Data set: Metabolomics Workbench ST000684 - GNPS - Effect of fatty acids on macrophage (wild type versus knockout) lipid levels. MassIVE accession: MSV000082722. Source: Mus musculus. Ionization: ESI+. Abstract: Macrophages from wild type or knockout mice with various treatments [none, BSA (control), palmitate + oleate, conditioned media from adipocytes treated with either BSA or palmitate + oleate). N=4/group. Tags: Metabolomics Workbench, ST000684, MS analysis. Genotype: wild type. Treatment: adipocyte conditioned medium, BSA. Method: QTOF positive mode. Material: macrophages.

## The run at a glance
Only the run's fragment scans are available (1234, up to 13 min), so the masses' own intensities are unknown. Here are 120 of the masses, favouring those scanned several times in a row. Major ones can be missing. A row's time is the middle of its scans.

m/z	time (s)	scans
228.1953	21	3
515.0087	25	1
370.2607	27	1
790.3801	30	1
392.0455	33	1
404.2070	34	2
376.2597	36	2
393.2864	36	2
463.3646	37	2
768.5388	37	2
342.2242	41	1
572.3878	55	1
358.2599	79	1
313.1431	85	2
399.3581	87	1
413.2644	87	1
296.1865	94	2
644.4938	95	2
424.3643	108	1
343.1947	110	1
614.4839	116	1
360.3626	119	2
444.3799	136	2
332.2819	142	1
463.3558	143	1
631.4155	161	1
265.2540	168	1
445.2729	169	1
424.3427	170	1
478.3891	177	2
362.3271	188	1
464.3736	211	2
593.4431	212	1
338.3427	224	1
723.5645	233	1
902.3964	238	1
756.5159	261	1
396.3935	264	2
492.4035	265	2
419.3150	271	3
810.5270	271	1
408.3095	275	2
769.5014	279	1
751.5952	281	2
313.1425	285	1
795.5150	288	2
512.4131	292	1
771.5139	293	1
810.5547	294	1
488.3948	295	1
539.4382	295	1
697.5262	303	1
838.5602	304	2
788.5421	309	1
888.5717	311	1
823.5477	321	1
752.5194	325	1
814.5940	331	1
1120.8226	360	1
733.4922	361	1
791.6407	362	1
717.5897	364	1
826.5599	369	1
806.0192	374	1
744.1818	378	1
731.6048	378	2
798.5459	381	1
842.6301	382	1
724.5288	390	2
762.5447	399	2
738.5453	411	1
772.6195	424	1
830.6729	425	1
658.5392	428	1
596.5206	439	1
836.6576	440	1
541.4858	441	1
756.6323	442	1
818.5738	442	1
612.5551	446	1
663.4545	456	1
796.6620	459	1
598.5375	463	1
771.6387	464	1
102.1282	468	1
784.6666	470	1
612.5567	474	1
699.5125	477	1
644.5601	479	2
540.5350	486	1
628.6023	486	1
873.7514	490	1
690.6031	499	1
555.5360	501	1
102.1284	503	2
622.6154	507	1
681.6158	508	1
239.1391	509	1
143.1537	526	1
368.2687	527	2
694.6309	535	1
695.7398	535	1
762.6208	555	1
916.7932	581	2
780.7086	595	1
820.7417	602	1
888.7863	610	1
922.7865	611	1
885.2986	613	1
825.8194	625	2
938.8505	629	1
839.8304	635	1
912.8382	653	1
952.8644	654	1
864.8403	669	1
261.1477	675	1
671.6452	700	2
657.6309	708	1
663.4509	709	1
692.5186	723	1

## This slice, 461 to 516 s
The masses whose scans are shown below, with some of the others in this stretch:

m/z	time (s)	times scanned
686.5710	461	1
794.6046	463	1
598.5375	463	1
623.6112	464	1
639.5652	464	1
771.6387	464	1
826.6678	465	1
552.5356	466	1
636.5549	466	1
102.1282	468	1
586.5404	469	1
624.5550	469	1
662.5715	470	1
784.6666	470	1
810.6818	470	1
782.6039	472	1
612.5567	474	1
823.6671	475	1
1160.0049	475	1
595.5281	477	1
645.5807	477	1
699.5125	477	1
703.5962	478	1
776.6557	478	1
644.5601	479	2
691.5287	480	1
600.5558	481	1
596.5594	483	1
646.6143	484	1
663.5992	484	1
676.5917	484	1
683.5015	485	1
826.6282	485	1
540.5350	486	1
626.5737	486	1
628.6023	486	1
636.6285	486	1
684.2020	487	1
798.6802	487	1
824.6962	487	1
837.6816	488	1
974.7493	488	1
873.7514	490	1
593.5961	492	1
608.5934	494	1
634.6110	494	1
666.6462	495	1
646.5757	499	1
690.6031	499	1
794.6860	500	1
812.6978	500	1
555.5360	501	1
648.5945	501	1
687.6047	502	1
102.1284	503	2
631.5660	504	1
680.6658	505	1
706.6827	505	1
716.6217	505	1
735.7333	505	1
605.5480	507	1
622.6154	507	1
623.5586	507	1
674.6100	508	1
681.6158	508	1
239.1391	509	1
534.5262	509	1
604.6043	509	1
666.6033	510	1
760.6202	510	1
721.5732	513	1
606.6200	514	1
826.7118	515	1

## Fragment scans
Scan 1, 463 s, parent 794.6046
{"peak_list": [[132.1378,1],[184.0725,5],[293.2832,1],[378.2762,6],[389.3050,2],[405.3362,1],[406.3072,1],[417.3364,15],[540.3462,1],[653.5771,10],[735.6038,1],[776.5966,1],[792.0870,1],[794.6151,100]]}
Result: C46H85NO7P+; most likely C46H84NO7P as [M+H]+. No structure assigned. Confidence 0.89. Class: Glycerophospholipids.
Peaks: 132.1378 = C7H18NO+ | 184.0725 = C5H15NO4P+ | 389.3050 = C25H41O3+ | 405.3362 = C26H45O3+ | 417.3364 = C27H45O3+ | 540.3462 = C29H51NO6P+ | 735.6038 = C45H84O5P+ (loss of CHNO2) | 776.5966 = C46H83NO6P+ (loss of H2O)

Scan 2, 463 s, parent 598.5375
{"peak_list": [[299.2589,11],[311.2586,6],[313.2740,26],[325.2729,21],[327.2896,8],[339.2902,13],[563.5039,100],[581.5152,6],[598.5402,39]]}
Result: C36H72NO5+; most likely C36H68O5 as [M+NH4]+. No structure assigned. Confidence 1.00. Class: Glycerolipids.
Peaks: 299.2589 = C18H35O3+ | 311.2586 = C19H35O3+ | 313.2740 = C19H37O3+ | 325.2729 = C20H37O3+ | 327.2896 = C20H39O3+ | 339.2902 = C21H39O3+ | 563.5039 = C36H67O4+ (loss of H2O + NH3) | 581.5152 = C36H69O5+ (loss of NH3) | 598.5402 = C36H72NO5+ (precursor)

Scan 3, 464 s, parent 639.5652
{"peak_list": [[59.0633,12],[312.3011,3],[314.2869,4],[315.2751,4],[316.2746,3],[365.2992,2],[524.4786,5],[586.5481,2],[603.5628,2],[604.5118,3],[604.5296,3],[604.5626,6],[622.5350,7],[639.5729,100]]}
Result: Losses from the precursor: NH3 to 622.5350, H2O + NH3 to 604.5296. No confident formula. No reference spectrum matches.

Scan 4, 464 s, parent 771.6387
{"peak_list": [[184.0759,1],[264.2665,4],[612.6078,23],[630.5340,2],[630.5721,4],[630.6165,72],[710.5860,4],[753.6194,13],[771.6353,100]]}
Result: C44H88N2O6P+; most likely C44H87N2O6P as [M+H]+. No structure assigned. Confidence 0.99. Class: Organic phosphoric acids and derivatives.
Peaks: 264.2665 = C18H34N+ | 612.6078 = C42H78NO+ | 630.6165 = C42H80NO2+ | 710.5860 = C42H81NO5P+ (loss of C2H7NO) | 771.6353 = C44H88N2O6P+ (precursor)

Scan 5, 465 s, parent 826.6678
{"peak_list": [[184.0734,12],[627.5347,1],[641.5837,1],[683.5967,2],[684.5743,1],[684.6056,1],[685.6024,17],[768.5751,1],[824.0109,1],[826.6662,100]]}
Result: Level 3: PC O-40:3 | C48H92NO7P | [M+H]+. Only the total of carbons and double bonds is known.
Peaks: 184.0734 = C5H15NO4P+ | 683.5967 = C45H79O4+ | 684.6056 = C41H83NO4P+ | 826.6662 = C48H93NO7P+ (precursor)

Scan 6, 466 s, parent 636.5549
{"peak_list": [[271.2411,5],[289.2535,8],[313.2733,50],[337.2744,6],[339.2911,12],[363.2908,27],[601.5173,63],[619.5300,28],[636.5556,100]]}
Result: The fragments point to diacylglycerol: DG 16:0_20:3, C39H70O5, [M+NH4]+.
Peaks: 271.2411 = C20H31+ | 289.2535 = C20H33O+ | 313.2733 = C19H37O3+ | 337.2744 = C21H37O3+ | 339.2911 = C21H39O3+ | 363.2908 = C23H39O3+ | 601.5173 = C39H69O4+ (loss of H2O + NH3) | 619.5300 = C39H71O5+ (loss of NH3) | 636.5556 = C39H74NO5+ (precursor)

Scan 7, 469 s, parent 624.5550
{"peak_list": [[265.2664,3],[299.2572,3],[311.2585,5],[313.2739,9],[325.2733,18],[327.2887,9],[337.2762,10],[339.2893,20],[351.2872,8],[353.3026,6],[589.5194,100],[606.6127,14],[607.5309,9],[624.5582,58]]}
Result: Fragments are those of a diacylglycerol. Mass fits DG 35:2, C38H70O5, as [M+NH4]+.
Peaks: 311.2585 = C19H35O3+ | 313.2739 = C19H37O3+ | 325.2733 = C20H37O3+ | 327.2887 = C20H39O3+ | 339.2893 = C21H39O3+ | 351.2872 = C22H39O3+ | 353.3026 = C22H41O3+ | 589.5194 = C38H69O4+ (loss of H2O + NH3) | 607.5309 = C38H71O5+ (loss of NH3) | 624.5582 = C38H74NO5+ (precursor)

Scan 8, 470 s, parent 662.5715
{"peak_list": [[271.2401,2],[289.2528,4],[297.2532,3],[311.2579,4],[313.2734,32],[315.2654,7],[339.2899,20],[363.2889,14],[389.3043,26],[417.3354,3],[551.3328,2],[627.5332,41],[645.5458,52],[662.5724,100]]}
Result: DG 38:4, C41H72O5, [M+NH4]+; diacylglycerol by its class-specific fragments. Sum composition; the individual chains are not resolved.
Peaks: 271.2401 = C20H31+ | 289.2528 = C20H33O+ | 311.2579 = C19H35O3+ | 313.2734 = C19H37O3+ | 339.2899 = C21H39O3+ | 363.2889 = C23H39O3+ | 389.3043 = C25H41O3+ | 417.3354 = C27H45O3+ | 627.5332 = C41H71O4+ (loss of H2O + NH3) | 645.5458 = C41H73O5+ (loss of NH3) | 662.5724 = C41H76NO5+ (precursor)

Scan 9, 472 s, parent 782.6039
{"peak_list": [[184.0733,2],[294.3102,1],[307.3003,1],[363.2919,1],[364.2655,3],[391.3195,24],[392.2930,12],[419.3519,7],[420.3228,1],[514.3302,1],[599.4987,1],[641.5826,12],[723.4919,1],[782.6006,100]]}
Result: Composition C45H85NO7P+; not identified further. Confidence 0.98. Class: Glycerophospholipids.
Peaks: 184.0733 = C5H15NO4P+ | 307.3003 = C21H39O+ | 364.2655 = C25H34NO+ | 391.3195 = C25H43O3+ | 419.3519 = C27H47O3+ | 514.3302 = C27H49NO6P+ | 641.5826 = C43H77O3+ | 782.6006 = C45H85NO7P+ (precursor)

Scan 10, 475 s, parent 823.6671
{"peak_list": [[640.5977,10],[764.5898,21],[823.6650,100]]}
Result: [M+Na]+ of SM 41:1;O2, C46H93N2O6P. Confidence 0.95.
Peaks: 764.5898 = C43H84NNaO6P+ (loss of C3H9N) | 823.6650 = C46H93N2NaO6P+ (precursor)

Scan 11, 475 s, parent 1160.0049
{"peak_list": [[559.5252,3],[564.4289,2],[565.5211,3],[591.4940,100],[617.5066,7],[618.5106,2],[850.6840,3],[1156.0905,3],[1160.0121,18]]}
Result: Composition C70H136NaO10+; not identified further. Another ion of the same compound would help confirm this.

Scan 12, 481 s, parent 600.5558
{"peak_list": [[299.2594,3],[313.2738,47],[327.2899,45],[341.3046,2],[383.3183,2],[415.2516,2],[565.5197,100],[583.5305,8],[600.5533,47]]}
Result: The fragments point to diacylglycerol: DG 16:0_17:0, C36H70O5, [M+NH4]+.
Peaks: 313.2738 = C19H37O3+ | 327.2899 = C20H39O3+ | 565.5197 = C36H69O4+ (loss of H2O + NH3) | 583.5305 = C36H71O5+ (loss of NH3) | 600.5533 = C36H74NO5+ (precursor)

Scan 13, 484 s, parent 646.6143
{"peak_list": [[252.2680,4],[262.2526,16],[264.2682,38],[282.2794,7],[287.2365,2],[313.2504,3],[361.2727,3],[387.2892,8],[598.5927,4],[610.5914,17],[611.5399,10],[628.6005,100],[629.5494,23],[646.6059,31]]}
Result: Level 3: Cer 42:3;O2 | C42H79NO3 | [M+H]+. Sum composition; the individual chains are not resolved.
Peaks: 252.2680 = C17H34N+ | 262.2526 = C18H32N+ | 264.2682 = C18H34N+ | 282.2794 = C18H36NO+ | 610.5914 = C42H76NO+ (loss of 2 H2O) | 628.6005 = C42H78NO2+ (loss of H2O) | 646.6059 = C42H80NO3+ (precursor)

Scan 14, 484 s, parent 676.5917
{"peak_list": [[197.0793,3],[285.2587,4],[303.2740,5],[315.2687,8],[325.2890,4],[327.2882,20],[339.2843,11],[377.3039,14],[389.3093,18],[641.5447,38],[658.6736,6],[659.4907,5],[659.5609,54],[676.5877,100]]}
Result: C42H78NO5+; most likely C42H74O5 as [M+NH4]+. No structure assigned. Confidence 0.91. Class: Glycerolipids.
Peaks: 197.0793 = C10H13O4+ | 285.2587 = C21H33+ | 315.2687 = C22H35O+ | 325.2890 = C24H37+ | 327.2882 = C20H39O3+ | 377.3039 = C24H41O3+ | 659.5609 = C42H75O5+ (loss of NH3) | 676.5877 = C42H78NO5+ (precursor)

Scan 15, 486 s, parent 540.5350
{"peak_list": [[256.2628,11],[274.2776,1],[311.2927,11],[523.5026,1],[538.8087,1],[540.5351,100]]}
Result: Composition C34H70NO3+; not identified further. Confidence 1.00. Class: Fatty Acyls.
Peaks: 256.2628 = C16H34NO+ | 311.2927 = C20H39O2+ | 540.5351 = C34H70NO3+ (precursor)

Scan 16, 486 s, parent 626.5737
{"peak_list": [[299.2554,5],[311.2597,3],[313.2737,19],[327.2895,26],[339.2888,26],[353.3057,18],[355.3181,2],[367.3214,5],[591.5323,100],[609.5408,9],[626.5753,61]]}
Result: diacylglycerol; DG 35:1; C38H72O5; [M+NH4]+. Sum composition; the individual chains are not resolved.
Peaks: 313.2737 = C19H37O3+ | 327.2895 = C20H39O3+ | 339.2888 = C21H39O3+ | 353.3057 = C22H41O3+ | 367.3214 = C23H43O3+ | 591.5323 = C38H71O4+ (loss of H2O + NH3) | 609.5408 = C38H73O5+ (loss of NH3) | 626.5753 = C38H76NO5+ (precursor)

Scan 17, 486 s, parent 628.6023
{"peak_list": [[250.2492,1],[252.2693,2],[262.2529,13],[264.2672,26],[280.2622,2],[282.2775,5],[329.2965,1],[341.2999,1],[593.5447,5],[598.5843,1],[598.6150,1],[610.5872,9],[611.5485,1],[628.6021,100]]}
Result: Appears at about the same time as scan 13, and the two masses fit one molecule, C42H79NO3, as [M+H]+ there and [M+H-H2O]+ here. The ion is then C42H78NO2+.
Peaks: 252.2693 = C17H34N+ | 262.2529 = C18H32N+ | 264.2672 = C18H34N+ | 280.2622 = C18H34NO+ | 282.2775 = C18H36NO+ | 610.5872 = C42H76NO+ (loss of H2O) | 628.6021 = C42H78NO2+ (precursor)

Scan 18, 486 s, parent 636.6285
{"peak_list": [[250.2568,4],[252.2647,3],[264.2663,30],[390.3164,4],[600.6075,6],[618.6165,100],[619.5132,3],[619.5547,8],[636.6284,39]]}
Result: Losses from the precursor: H2O to 618.6165. Ranked ion formulas (unconfirmed): C41H82NO3+ 0.90. The first would be C41H81NO3 as [M+H]+. Under C41H82NO3+: peaks explained: 618.6165 C41H80NO2+, 600.6075 C41H78NO+. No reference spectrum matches.

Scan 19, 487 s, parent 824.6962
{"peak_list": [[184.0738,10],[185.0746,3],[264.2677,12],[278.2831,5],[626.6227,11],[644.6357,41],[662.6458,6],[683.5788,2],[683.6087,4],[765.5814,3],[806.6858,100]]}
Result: [M+H]+ of HexCer 43:2;O2, C49H93NO8. Confidence 0.98.
Peaks: 264.2677 = C18H34N+ | 278.2831 = C19H36N+ | 626.6227 = C43H80NO+ | 644.6357 = C43H82NO2+ | 662.6458 = C43H84NO3+ | 806.6858 = C49H92NO7+ (loss of H2O)

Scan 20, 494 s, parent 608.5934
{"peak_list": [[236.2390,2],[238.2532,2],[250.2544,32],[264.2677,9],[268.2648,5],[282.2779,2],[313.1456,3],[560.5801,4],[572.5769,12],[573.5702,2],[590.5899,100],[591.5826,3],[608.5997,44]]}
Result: C39H78NO3+; most likely C39H77NO3 as [M+H]+. No structure assigned. Confidence 0.99. Class: Sphingolipids.
Peaks: 250.2544 = C17H32N+ | 264.2677 = C18H34N+ | 268.2648 = C17H34NO+ | 572.5769 = C39H74NO+ (loss of 2 H2O) | 590.5899 = C39H76NO2+ (loss of H2O) | 608.5997 = C39H78NO3+ (precursor)

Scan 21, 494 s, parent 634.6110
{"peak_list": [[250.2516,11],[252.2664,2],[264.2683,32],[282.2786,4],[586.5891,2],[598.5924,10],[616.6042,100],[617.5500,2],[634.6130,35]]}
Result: Lipid: Cer 41:2;O2 (C41H79NO3, [M+H]+). Sum composition; the individual chains are not resolved.
Peaks: 250.2516 = C17H32N+ | 264.2683 = C18H34N+ | 282.2786 = C18H36NO+ | 598.5924 = C41H76NO+ (loss of 2 H2O) | 616.6042 = C41H78NO2+ (loss of H2O) | 634.6130 = C41H80NO3+ (precursor)

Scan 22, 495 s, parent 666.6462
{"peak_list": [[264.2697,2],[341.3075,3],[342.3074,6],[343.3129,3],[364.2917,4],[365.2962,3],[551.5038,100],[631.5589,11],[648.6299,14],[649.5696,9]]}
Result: Tentatively the lipid Cer 42:1;O3 (C42H83NO4, [M+H]+). Confidence 0.54.
Peaks: 551.5038 = C35H67O4+ | 648.6299 = C42H82NO3+ (loss of H2O)

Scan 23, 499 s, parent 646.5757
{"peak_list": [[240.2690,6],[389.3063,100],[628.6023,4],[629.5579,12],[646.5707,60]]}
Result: Ranked ion formulas (unconfirmed): C41H76NO4+ 0.47. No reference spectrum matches.

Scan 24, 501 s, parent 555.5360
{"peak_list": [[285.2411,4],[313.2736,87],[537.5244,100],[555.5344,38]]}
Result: Composition C35H71O4+; not identified further. Confidence 1.00. Class: Glycerolipids.
Peaks: 313.2736 = C19H37O3+ | 537.5244 = C35H69O3+ (loss of H2O) | 555.5344 = C35H71O4+ (precursor)

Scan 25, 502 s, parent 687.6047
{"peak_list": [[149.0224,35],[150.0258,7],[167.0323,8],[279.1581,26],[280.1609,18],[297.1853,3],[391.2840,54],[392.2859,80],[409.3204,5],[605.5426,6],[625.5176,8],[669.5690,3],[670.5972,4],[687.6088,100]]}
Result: Composition C43H79N2O4+; not identified further. Another ion of the same compound would help confirm this. Confidence 0.90.
Peaks: 149.0224 = C8H5O3+ | 279.1581 = C16H23O4+ | 297.1853 = C20H25O2+ | 391.2840 = C24H39O4+ | 605.5426 = C41H69N2O+ | 687.6088 = C43H79N2O4+ (precursor)

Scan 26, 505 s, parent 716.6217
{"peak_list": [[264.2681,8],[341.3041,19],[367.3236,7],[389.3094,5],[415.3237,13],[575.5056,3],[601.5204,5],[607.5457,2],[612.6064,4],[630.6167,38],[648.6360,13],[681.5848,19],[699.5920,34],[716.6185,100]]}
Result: Composition C45H82NO5+; not identified further. Confidence 0.97. Class: Glycerolipids.
Peaks: 264.2681 = C18H34N+ | 341.3041 = C21H41O3+ | 367.3236 = C26H41N+• | 389.3094 = C28H39N+• | 575.5056 = C37H67O4+ | 601.5204 = C39H69O4+ | 607.5457 = C42H71O2+ | 612.6064 = C42H78NO+ | 630.6167 = C42H80NO2+ (loss of C3H2O3) | 681.5848 = C45H77O4+ (loss of H2O + NH3) | 699.5920 = C45H79O5+ (loss of NH3) | 716.6185 = C45H82NO5+ (precursor)

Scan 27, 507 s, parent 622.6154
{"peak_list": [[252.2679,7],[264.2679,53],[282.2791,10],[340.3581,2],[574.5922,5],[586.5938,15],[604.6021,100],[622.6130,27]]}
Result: Fragments are those of a ceramide. Mass fits Cer 18:1;O2/22:0, C40H79NO3, as [M+H]+.
Peaks: 252.2679 = C17H34N+ | 264.2679 = C18H34N+ | 282.2791 = C18H36NO+ | 574.5922 = C39H76NO+ (loss of CH4O2) | 586.5938 = C40H76NO+ (loss of 2 H2O) | 604.6021 = C40H78NO2+ (loss of H2O) | 622.6130 = C40H80NO3+ (precursor)

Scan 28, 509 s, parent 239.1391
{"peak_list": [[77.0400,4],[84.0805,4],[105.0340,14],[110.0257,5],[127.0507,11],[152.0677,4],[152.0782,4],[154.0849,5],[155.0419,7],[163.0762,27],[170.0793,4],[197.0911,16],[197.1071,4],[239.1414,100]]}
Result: Losses from the precursor: C3H6 to 197.0911. Low-mass fragments fit 84.0805 C5H10N+. Ranked ion formulas (unconfirmed): C12H19N2O3+ 0.33. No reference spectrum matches.

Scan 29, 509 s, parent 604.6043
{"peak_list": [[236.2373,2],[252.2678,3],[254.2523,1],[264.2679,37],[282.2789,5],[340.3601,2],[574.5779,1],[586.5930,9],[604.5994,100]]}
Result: Comes out with scan 27, and the two masses fit one molecule, C40H79NO3, as [M+H]+ there and [M+H-H2O]+ here. So this ion is probably C40H78NO2+.
Peaks: 236.2373 = C16H30N+ | 252.2678 = C17H34N+ | 264.2679 = C18H34N+ | 282.2789 = C18H36NO+ | 586.5930 = C40H76NO+ (loss of H2O) | 604.5994 = C40H78NO2+ (precursor)

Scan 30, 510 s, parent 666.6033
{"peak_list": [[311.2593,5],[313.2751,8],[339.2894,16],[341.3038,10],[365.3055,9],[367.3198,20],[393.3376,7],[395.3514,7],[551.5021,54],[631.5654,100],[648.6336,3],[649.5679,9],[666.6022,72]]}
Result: C41H80NO5+; most likely C41H76O5 as [M+NH4]+. No structure assigned. Confidence 0.99. Class: Glycerolipids.
Peaks: 311.2593 = C19H35O3+ | 313.2751 = C19H37O3+ | 339.2894 = C21H39O3+ | 341.3038 = C21H41O3+ | 365.3055 = C23H41O3+ | 367.3198 = C23H43O3+ | 393.3376 = C25H45O3+ | 395.3514 = C25H47O3+ | 551.5021 = C35H67O4+ | 631.5654 = C41H75O4+ (loss of H2O + NH3) | 666.6022 = C41H80NO5+ (precursor)

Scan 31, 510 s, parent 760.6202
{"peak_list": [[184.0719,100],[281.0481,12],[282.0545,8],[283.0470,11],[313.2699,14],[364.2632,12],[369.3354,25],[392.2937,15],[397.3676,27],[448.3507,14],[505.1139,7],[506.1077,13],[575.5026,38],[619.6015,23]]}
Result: Tentative composition C43H87NO7P+. Confidence 0.88. Class: Glycerophospholipids. A better scan would help confirm this.
Peaks: 184.0719 = C5H15NO4P+ | 369.3354 = C23H45O3+ | 397.3676 = C25H49O3+ | 619.6015 = C41H79O3+

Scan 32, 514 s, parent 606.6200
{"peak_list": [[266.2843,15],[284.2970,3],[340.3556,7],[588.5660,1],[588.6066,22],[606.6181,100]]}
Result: Composition C40H80NO2+; not identified further. Confidence 1.00. Class: Sphingolipids.
Peaks: 266.2843 = C18H36N+ | 340.3556 = C22H46NO+ | 588.6066 = C40H78NO+ (loss of H2O) | 606.6181 = C40H80NO2+ (precursor)

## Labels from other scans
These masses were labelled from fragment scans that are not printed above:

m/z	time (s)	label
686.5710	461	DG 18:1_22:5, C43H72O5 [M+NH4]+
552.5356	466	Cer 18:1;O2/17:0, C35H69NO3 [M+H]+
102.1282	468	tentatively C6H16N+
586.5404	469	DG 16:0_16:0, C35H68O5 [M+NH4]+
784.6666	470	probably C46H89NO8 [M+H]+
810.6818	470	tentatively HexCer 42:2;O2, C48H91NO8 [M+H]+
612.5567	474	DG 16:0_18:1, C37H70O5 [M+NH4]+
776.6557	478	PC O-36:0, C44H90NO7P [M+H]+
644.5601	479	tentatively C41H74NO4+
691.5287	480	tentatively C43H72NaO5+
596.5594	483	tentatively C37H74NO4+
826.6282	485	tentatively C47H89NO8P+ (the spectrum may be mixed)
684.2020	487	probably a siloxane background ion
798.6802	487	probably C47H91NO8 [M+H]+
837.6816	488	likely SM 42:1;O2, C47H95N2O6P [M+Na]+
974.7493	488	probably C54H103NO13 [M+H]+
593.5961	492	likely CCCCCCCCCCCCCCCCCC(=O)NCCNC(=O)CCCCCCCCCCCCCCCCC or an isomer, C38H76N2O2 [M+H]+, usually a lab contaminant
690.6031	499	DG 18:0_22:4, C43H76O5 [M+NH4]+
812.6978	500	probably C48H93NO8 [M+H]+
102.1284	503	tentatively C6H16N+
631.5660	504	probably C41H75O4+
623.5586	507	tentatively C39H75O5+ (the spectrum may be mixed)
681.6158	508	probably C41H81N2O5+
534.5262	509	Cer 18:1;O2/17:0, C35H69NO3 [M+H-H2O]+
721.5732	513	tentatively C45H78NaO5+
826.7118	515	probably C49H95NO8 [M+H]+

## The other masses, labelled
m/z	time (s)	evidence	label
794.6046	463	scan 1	probably C46H84NO7P [M+H]+
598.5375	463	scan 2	probably C36H68O5 [M+NH4]+
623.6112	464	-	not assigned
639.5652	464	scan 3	not assigned
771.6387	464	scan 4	probably C44H87N2O6P [M+H]+
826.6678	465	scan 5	PC O-40:3, C48H92NO7P [M+H]+
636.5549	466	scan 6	DG 16:0_20:3, C39H70O5 [M+NH4]+
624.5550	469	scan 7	DG 35:2, C38H70O5 [M+NH4]+
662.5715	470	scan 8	DG 38:4, C41H72O5 [M+NH4]+
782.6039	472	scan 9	C45H85NO7P+
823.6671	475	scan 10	SM 41:1;O2, C46H93N2O6P [M+Na]+
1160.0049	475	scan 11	probably C70H136NaO10+
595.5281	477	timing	probably [M+H]+ of the molecule that gives 612.5567 (DG 16:0_18:1)
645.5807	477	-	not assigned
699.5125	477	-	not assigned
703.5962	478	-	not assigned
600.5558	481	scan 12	DG 16:0_17:0, C36H70O5 [M+NH4]+
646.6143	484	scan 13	Cer 42:3;O2, C42H79NO3 [M+H]+
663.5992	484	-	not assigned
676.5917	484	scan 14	probably C42H74O5 [M+NH4]+
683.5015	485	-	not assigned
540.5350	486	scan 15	C34H70NO3+
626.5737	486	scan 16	DG 35:1, C38H72O5 [M+NH4]+
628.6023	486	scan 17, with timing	probably [M+H-H2O]+ of the molecule that gives 646.6143 (Cer 42:3;O2)
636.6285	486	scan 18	not assigned
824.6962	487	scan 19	HexCer 43:2;O2, C49H93NO8 [M+H]+
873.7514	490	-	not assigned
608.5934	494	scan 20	probably C39H77NO3 [M+H]+
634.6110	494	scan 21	Cer 41:2;O2, C41H79NO3 [M+H]+
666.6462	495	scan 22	tentatively Cer 42:1;O3, C42H83NO4 [M+H]+
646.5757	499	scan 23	not assigned
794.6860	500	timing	probably [M+H-H2O]+ of the molecule that gives 812.6978 (C48H93NO8)
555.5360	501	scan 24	C35H71O4+
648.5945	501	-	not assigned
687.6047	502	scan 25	probably C43H79N2O4+
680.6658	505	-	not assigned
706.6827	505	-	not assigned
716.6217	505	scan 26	C45H82NO5+
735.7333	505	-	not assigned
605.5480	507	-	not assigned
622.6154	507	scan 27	Cer 18:1;O2/22:0, C40H79NO3 [M+H]+
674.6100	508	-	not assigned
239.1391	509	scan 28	not assigned
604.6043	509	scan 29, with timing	probably [M+H-H2O]+ of the molecule that gives 622.6154 (Cer 18:1;O2/22:0)
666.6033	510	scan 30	probably C41H76O5 [M+NH4]+
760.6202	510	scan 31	tentatively C43H87NO7P+
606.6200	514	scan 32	C40H80NO2+

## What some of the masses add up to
- At 474 s, 2 masses probably come from one molecule, DG 16:0_18:1 (C37H70O5): 612.5567 [M+NH4]+ and 595.5281 [M+H]+.
- At 484 s, 2 masses probably come from one molecule, Cer 42:3;O2 (C42H79NO3): 646.6143 [M+H]+ and 628.6023 [M+H-H2O]+.
- At 500 s, 2 masses probably come from one molecule, C48H93NO8: 812.6978 [M+H]+ and 794.6860 [M+H-H2O]+.
- At 507 s, 2 masses probably come from one molecule, Cer 18:1;O2/22:0 (C40H79NO3): 622.6154 [M+H]+ and 604.6043 [M+H-H2O]+.